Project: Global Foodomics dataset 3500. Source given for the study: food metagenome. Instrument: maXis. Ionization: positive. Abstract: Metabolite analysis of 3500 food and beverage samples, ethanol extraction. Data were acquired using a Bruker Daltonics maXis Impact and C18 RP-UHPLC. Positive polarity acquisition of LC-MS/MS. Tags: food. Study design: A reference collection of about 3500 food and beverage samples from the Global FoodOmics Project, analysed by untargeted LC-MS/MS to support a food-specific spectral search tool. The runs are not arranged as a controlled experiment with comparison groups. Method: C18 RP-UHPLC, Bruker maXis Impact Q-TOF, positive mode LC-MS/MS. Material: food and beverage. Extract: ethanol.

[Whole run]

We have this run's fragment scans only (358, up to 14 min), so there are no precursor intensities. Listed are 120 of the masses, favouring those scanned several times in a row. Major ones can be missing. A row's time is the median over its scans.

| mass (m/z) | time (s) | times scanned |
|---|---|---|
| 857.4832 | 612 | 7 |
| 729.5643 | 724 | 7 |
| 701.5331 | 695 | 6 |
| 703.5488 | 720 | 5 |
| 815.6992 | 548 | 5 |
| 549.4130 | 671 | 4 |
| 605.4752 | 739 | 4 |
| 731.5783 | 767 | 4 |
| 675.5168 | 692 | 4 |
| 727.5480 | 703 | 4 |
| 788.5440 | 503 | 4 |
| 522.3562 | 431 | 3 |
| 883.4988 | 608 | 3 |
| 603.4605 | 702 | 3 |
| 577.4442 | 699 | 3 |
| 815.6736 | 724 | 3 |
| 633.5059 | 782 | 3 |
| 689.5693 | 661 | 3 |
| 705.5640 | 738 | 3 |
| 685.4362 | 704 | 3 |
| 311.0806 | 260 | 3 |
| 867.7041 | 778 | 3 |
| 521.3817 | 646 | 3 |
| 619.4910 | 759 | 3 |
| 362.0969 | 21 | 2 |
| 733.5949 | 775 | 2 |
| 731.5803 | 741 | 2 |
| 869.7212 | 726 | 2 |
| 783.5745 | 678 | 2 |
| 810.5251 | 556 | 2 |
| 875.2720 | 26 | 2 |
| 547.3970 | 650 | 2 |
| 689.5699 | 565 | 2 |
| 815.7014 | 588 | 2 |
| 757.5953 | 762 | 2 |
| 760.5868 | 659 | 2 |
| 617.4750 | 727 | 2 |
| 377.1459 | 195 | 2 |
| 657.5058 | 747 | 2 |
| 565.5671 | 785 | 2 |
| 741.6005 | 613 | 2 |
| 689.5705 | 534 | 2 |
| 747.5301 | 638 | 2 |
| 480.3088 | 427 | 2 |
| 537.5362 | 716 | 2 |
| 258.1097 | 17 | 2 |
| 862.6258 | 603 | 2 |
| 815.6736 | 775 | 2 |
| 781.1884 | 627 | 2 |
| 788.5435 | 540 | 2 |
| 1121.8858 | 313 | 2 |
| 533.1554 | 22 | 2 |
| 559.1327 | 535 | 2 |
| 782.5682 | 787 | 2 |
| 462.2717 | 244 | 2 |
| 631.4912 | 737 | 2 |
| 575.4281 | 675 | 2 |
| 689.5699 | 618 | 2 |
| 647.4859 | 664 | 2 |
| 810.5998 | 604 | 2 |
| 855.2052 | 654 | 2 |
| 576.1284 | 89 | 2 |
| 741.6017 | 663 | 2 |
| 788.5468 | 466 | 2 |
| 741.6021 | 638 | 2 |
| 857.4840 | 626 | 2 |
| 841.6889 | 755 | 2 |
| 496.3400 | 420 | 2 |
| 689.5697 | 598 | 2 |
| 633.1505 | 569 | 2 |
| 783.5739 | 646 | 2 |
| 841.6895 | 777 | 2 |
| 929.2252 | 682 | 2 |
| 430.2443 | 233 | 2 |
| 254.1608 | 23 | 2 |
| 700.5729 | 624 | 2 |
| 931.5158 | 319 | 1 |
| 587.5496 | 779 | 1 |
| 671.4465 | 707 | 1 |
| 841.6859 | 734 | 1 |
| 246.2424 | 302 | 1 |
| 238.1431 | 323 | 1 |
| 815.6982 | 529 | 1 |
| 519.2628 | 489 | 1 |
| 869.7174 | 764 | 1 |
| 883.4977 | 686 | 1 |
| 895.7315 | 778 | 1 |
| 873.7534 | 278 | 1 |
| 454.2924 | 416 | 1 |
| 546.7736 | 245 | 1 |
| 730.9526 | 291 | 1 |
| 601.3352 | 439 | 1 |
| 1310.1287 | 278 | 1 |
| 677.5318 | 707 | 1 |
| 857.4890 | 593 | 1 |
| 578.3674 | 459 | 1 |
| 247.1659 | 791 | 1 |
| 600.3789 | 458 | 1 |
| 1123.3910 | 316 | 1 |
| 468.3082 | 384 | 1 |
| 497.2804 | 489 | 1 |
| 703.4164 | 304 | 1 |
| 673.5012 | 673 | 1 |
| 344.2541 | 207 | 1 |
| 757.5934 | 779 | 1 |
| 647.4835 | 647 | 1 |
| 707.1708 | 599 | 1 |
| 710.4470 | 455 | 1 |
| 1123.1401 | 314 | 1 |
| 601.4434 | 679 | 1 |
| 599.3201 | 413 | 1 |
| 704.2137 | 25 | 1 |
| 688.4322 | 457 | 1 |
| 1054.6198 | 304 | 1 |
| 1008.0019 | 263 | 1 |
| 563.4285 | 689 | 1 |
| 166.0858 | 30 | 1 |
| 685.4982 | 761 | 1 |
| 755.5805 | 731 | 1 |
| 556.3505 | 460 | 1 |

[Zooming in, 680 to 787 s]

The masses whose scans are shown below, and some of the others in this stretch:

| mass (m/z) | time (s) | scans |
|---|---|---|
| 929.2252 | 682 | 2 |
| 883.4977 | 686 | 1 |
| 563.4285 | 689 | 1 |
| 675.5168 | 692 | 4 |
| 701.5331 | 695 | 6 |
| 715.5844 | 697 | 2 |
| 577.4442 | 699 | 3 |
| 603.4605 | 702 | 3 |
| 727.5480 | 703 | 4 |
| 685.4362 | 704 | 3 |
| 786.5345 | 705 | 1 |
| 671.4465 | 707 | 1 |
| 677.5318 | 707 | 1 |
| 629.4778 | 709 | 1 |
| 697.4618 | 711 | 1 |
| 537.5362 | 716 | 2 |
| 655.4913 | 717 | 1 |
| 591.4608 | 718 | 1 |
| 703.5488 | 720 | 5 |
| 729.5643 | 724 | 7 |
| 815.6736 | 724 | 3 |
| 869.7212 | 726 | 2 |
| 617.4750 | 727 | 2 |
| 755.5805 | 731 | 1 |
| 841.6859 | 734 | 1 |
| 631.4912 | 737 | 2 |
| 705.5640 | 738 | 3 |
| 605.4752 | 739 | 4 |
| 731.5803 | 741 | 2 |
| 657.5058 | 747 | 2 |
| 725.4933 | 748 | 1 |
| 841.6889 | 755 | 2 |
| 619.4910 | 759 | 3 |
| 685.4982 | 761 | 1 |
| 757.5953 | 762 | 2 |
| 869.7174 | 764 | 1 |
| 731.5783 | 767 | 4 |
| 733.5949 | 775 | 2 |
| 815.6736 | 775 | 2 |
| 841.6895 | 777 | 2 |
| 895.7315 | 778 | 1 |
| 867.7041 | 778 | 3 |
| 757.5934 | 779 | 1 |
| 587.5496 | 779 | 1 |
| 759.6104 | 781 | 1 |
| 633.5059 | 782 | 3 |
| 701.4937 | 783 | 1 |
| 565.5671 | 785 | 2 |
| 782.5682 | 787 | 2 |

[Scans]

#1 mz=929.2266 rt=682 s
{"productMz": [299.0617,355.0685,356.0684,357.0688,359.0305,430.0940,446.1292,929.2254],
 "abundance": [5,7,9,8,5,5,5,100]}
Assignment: Reads as siloxane background ion.

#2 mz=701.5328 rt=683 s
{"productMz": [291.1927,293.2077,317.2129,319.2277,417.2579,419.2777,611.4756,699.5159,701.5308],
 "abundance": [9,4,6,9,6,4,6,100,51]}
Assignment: Best ion formula, uncertain: C41H74NaO7+. A better scan would help confirm this.

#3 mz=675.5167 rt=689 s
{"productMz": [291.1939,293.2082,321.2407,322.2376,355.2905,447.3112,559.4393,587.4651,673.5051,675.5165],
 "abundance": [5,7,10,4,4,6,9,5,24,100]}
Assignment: Best ion formula, uncertain: C39H72NaO7+. A better scan would help confirm this.

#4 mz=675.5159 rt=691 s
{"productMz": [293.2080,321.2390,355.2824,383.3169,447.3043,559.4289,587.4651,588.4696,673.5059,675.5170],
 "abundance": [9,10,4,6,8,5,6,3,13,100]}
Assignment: Best ion formula, uncertain: C39H72NaO7+.
Annotated peaks:
293.2080 C16H30NaO3+
321.2390 C18H34NaO3+
383.3169 C23H43O4+
675.5170 C39H72NaO7+ precursor

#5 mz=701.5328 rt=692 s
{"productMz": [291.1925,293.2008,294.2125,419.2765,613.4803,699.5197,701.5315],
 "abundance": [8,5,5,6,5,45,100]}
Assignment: Best ion formula, uncertain: C41H74NaO7+. A better scan would help confirm this.

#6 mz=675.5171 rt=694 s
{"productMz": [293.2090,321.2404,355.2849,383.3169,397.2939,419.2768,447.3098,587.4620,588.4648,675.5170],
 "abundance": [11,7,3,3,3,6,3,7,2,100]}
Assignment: Best ion formula, uncertain: C39H72NaO7+.
Annotated peaks:
355.2849 C21H39O4+
383.3169 C23H43O4+
419.2768 C23H40NaO5+
447.3098 C25H44NaO5+
587.4620 C35H64NaO5+
675.5170 C39H72NaO7+ precursor

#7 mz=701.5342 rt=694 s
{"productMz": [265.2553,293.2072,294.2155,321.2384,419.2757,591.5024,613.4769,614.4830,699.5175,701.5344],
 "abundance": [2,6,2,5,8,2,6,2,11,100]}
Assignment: Best ion formula, uncertain: C41H74NaO7+.
Annotated peaks:
293.2072 C16H30NaO3+
321.2384 C18H34NaO3+
419.2757 C23H40NaO5+
613.4769 C37H66NaO5+
701.5344 C41H74NaO7+ precursor

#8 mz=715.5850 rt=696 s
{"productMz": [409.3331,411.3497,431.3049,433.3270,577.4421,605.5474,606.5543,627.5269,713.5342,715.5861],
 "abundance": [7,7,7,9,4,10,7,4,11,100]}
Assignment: Composition C43H80NaO6+; not identified further. Likely class: Glycerolipids. A better scan would help confirm this.
Annotated peaks:
409.3331 C25H45O4+
433.3270 C25H46NaO4+
715.5861 C43H80NaO6+ precursor

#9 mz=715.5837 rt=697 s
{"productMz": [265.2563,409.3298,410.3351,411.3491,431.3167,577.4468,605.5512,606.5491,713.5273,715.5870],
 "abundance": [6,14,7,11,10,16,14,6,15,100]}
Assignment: Composition C43H80NaO6+; not identified further. A better scan would help confirm this.

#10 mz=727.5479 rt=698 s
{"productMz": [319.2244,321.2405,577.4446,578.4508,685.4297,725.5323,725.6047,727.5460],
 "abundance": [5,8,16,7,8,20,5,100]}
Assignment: Formula candidates: C38H80O10P+ 0.18. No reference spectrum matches.

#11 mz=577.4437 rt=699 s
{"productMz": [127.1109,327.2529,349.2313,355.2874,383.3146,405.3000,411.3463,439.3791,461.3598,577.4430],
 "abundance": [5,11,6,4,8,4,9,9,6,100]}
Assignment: Best ion formula, uncertain: C33H62NaO6+.
Annotated peaks:
127.1109 C8H15O+
327.2529 C19H35O4+
405.3000 C23H42NaO4+
439.3791 C27H51O4+
461.3598 C27H50NaO4+
577.4430 C33H62NaO6+ precursor

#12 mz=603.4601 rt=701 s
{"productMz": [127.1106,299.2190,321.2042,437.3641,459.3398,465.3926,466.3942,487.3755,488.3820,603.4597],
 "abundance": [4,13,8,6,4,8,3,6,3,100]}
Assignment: Best ion formula, uncertain: C35H64NaO6+.
Annotated peaks:
127.1106 C8H15O+
299.2190 C15H32NaO4+
437.3641 C27H49O4+
487.3755 C29H52NaO4+
603.4597 C35H64NaO6+ precursor

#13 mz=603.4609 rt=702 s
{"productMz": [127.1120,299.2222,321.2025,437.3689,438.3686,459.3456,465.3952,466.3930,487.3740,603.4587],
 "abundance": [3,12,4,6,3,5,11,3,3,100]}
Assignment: Best ion formula, uncertain: C35H64NaO6+.
Annotated peaks:
127.1120 C8H15O+
299.2222 C17H31O4+
321.2025 C17H30NaO4+
459.3456 C27H48NaO4+
465.3952 C29H53O4+
487.3740 C29H52NaO4+
603.4587 C35H64NaO6+ precursor

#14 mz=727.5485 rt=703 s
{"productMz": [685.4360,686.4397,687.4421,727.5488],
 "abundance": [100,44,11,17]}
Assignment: Best ion formula, uncertain: C43H76NaO7+. A better scan would help confirm this. Much of the strong signal is not assigned to this ion.

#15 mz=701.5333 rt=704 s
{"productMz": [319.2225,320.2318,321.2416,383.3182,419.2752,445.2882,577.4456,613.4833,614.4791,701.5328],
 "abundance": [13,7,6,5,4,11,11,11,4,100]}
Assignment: Best ion formula, uncertain: C41H74NaO7+.
Annotated peaks:
319.2225 C18H32NaO3+
419.2752 C23H40NaO5+
701.5328 C41H74NaO7+ precursor

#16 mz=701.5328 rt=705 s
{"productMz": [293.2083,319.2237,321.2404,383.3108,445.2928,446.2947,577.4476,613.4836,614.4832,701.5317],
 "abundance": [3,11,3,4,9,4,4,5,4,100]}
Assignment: Best ion formula, uncertain: C41H74NaO7+.
Annotated peaks:
293.2083 C16H30NaO3+
319.2237 C18H32NaO3+
383.3108 C21H44NaO4+
445.2928 C25H42NaO5+
577.4476 C35H61O6+
701.5317 C41H74NaO7+ precursor

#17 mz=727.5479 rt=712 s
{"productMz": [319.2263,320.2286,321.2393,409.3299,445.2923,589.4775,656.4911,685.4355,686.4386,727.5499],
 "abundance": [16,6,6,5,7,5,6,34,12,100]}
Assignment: Best ion formula, uncertain: C43H76NaO7+.
Annotated peaks:
319.2263 C20H31O3+
321.2393 C18H34NaO3+
589.4775 C35H66NaO5+
727.5499 C43H76NaO7+ precursor

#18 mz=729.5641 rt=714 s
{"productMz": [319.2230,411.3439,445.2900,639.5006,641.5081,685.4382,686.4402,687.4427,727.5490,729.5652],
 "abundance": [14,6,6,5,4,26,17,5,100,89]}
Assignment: Best ion formula, uncertain: C43H78NaO7+. A better scan would help confirm this.

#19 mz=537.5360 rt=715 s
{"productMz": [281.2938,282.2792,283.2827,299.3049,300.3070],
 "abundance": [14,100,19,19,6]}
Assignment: Tentatively N-[2-(hexadecanoylamino)ethyl]hexadecanamide, CCCCCCCCCCCCCCCC(=O)NCCNC(=O)CCCCCCCCCCCCCCC or a related isomer (C34H68N2O2, [M+H]+).
Annotated peaks:
281.2938 C18H37N2+
282.2792 C18H36NO+
299.3049 C18H39N2O+

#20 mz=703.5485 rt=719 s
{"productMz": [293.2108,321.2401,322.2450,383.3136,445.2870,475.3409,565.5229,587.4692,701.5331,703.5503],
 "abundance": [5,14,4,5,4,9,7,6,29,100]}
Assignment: Best ion formula, uncertain: C41H76NaO7+.

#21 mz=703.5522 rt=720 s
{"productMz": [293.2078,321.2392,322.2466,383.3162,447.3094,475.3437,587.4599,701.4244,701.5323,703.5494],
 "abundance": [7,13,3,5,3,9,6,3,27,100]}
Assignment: Best ion formula, uncertain: C41H76NaO7+.

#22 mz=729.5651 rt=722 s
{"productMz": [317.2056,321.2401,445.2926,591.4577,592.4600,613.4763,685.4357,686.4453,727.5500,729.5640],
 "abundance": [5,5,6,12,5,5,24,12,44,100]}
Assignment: Best ion formula, uncertain: C43H78NaO7+. A better scan would help confirm this.

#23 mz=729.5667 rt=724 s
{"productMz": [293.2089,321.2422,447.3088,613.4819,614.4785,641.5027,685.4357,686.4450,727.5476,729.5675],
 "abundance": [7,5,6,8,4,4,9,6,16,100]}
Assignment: Best ion formula, uncertain: C43H78NaO7+.

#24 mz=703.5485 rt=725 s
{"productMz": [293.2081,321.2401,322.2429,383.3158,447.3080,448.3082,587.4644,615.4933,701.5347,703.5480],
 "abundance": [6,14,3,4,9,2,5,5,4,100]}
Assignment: Best ion formula, uncertain: C41H76NaO7+.
Annotated peaks:
293.2081 C16H30NaO3+
383.3158 C23H43O4+
447.3080 C25H44NaO5+
587.4644 C35H64NaO5+
615.4933 C37H68NaO5+
703.5480 C41H76NaO7+ precursor

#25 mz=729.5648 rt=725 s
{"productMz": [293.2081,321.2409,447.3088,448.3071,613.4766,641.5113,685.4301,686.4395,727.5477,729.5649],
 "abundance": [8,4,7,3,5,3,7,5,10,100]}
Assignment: Best ion formula, uncertain: C43H78NaO7+.
Annotated peaks:
293.2081 C16H30NaO3+
613.4766 C37H66NaO5+
729.5649 C43H78NaO7+ precursor

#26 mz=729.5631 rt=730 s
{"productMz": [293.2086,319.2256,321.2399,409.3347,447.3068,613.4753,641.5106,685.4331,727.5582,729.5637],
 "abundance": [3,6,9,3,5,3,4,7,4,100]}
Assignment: Best ion formula, uncertain: C43H78NaO7+.
Annotated peaks:
293.2086 C16H30NaO3+
321.2399 C18H34NaO3+
447.3068 C25H44NaO5+

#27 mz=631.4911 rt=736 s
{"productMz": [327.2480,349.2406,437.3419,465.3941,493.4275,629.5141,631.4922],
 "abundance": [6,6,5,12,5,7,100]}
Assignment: Ion C37H68NaO6+, likely [M+Na]+ of C37H68O6; structure open.

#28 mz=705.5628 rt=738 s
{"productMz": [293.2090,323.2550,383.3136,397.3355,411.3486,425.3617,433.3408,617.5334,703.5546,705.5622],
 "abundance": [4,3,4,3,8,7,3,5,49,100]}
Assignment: Best ion formula, uncertain: C41H78NaO7+. A better scan would help confirm this.

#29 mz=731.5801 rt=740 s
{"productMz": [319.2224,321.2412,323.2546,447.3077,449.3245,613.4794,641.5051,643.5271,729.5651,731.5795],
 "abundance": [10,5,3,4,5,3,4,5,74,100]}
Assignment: Formula candidates: C40H79N2O9+ 0.17. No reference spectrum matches.

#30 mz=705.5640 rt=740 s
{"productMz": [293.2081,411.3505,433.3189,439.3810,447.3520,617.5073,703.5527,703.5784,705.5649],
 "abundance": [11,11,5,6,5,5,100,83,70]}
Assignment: Best ion formula, uncertain: C41H78NaO7+. A better scan would help confirm this.

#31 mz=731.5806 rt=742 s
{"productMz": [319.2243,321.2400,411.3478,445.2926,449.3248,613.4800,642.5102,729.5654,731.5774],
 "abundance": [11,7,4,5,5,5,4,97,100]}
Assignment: Formula candidates: C40H79N2O9+ 0.14. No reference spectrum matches.

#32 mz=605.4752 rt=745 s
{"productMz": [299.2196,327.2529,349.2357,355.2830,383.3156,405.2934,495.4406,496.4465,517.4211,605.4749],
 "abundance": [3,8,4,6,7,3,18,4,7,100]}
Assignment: Best ion formula, uncertain: C35H66NaO6+.
Annotated peaks:
327.2529 C19H35O4+
349.2357 C19H34NaO4+
383.3156 C23H43O4+
605.4749 C35H66NaO6+ precursor

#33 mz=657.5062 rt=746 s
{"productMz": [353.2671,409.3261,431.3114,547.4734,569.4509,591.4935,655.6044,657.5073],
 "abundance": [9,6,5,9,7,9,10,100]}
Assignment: Composition C39H70NaO6+; not identified further. A better scan would help confirm this.
Annotated peaks:
409.3261 C23H46NaO4+
431.3114 C25H44NaO4+
547.4734 C35H63O4+
569.4509 C35H62NaO4+
591.4935 C35H68NaO5+
657.5073 C39H70NaO6+ precursor

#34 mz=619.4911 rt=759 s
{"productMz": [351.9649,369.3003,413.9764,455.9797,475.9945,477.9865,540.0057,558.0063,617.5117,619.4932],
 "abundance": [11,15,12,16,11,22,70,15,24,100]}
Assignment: Best ion formula, uncertain: C36H68NaO6+. A better scan would help confirm this. Much of the strong signal is not assigned to this ion.

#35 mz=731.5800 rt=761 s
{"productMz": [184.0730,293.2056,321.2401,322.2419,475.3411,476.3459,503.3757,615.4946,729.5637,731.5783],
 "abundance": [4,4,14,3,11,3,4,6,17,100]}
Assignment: Best ion formula, uncertain: C43H80NaO7+.
Annotated peaks:
475.3411 C27H48NaO5+
615.4946 C37H68NaO5+
731.5783 C43H80NaO7+ precursor

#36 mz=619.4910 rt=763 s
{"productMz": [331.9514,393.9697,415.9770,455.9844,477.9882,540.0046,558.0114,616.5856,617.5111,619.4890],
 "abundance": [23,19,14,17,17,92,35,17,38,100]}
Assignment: Composition C36H68NaO6+; not identified further. A better scan would help confirm this. Much of the strong signal is not assigned to this ion.

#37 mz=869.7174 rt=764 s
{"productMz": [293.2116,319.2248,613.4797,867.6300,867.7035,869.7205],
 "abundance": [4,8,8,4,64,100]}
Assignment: Best ion formula, uncertain: C53H98NaO7+. A better scan would help confirm this.

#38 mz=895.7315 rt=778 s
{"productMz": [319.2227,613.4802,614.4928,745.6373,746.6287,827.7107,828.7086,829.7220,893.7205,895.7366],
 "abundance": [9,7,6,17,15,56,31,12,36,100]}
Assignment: Best ion formula, uncertain: C55H100NaO7+.
Annotated peaks:
319.2227 C18H32NaO3+
745.6373 C47H85O6+
895.7366 C55H100NaO7+ precursor

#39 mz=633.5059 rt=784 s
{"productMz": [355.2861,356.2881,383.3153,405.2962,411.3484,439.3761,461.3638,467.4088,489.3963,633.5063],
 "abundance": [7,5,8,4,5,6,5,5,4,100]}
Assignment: Best ion formula, uncertain: C37H70NaO6+.
Annotated peaks:
355.2861 C21H39O4+
405.2962 C23H42NaO4+
411.3484 C25H47O4+
633.5063 C37H70NaO6+ precursor

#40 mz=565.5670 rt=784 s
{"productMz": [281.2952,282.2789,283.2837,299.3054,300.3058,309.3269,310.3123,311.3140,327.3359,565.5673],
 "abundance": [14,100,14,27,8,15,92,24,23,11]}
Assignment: Tentatively N-[2-(hexadecanoylamino)ethyl]octadecanamide, CCCCCCCCCCCCCCCCCC(=O)NCCNC(=O)CCCCCCCCCCCCCCC or a related isomer (C36H72N2O2, [M+H]+).
Annotated peaks:
281.2952 C18H37N2+
282.2789 C18H36NO+
299.3054 C18H39N2O+
309.3269 C20H41N2+
327.3359 C20H43N2O+
565.5673 C36H73N2O2+ precursor

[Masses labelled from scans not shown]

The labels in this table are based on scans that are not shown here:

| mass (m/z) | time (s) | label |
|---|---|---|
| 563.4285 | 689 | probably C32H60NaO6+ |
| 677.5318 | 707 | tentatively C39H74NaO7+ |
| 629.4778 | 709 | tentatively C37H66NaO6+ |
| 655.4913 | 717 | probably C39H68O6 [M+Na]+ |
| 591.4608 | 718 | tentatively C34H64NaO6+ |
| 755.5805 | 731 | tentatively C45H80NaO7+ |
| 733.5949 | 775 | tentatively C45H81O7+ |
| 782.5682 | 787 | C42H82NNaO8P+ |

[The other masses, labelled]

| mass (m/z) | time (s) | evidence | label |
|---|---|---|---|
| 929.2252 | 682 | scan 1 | probably a siloxane background ion |
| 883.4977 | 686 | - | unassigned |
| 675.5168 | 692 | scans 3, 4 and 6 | tentatively C39H72NaO7+ |
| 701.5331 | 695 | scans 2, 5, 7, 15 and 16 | tentatively C41H74NaO7+ |
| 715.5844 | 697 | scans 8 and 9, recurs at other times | probably C43H80NaO6+ (perhaps background, or a peak's tail) |
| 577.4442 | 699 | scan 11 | tentatively C33H62NaO6+ |
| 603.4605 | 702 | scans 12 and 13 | tentatively C35H64NaO6+ |
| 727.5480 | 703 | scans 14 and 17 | tentatively C43H76NaO7+ (the spectrum may be mixed) |
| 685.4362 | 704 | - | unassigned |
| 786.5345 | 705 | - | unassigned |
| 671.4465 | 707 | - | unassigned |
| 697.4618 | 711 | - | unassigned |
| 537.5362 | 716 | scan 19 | tentatively N-[2-(hexadecanoylamino)ethyl]hexadecanamide or an isomer, C34H68N2O2 [M+H]+, usually a lab contaminant |
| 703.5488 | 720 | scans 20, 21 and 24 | tentatively C41H76NaO7+ |
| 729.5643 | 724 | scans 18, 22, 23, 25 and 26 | tentatively C43H78NaO7+ |
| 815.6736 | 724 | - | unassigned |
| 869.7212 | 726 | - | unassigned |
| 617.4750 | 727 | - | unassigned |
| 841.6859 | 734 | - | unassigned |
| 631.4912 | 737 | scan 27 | probably C37H68O6 [M+Na]+ |
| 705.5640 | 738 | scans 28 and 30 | tentatively C41H78NaO7+ |
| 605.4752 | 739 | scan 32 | tentatively C35H66NaO6+ |
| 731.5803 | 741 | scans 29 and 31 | unassigned |
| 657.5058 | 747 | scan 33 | probably C39H70NaO6+ |
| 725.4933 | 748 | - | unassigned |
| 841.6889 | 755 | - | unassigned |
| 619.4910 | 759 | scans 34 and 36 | tentatively C36H68NaO6+ (the spectrum may be mixed) |
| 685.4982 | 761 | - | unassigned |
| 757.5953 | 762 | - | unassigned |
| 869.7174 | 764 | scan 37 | tentatively C53H98NaO7+ |
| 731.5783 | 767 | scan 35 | tentatively C43H80NaO7+ |
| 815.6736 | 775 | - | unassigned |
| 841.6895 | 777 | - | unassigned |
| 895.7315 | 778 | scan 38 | tentatively C55H100NaO7+ |
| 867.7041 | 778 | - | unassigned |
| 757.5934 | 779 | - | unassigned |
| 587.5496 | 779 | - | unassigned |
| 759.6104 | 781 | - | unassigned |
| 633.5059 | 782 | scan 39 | tentatively C37H70NaO6+ |
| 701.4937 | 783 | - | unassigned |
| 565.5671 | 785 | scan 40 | tentatively N-[2-(hexadecanoylamino)ethyl]octadecanamide or an isomer, C36H72N2O2 [M+H]+, usually a lab contaminant |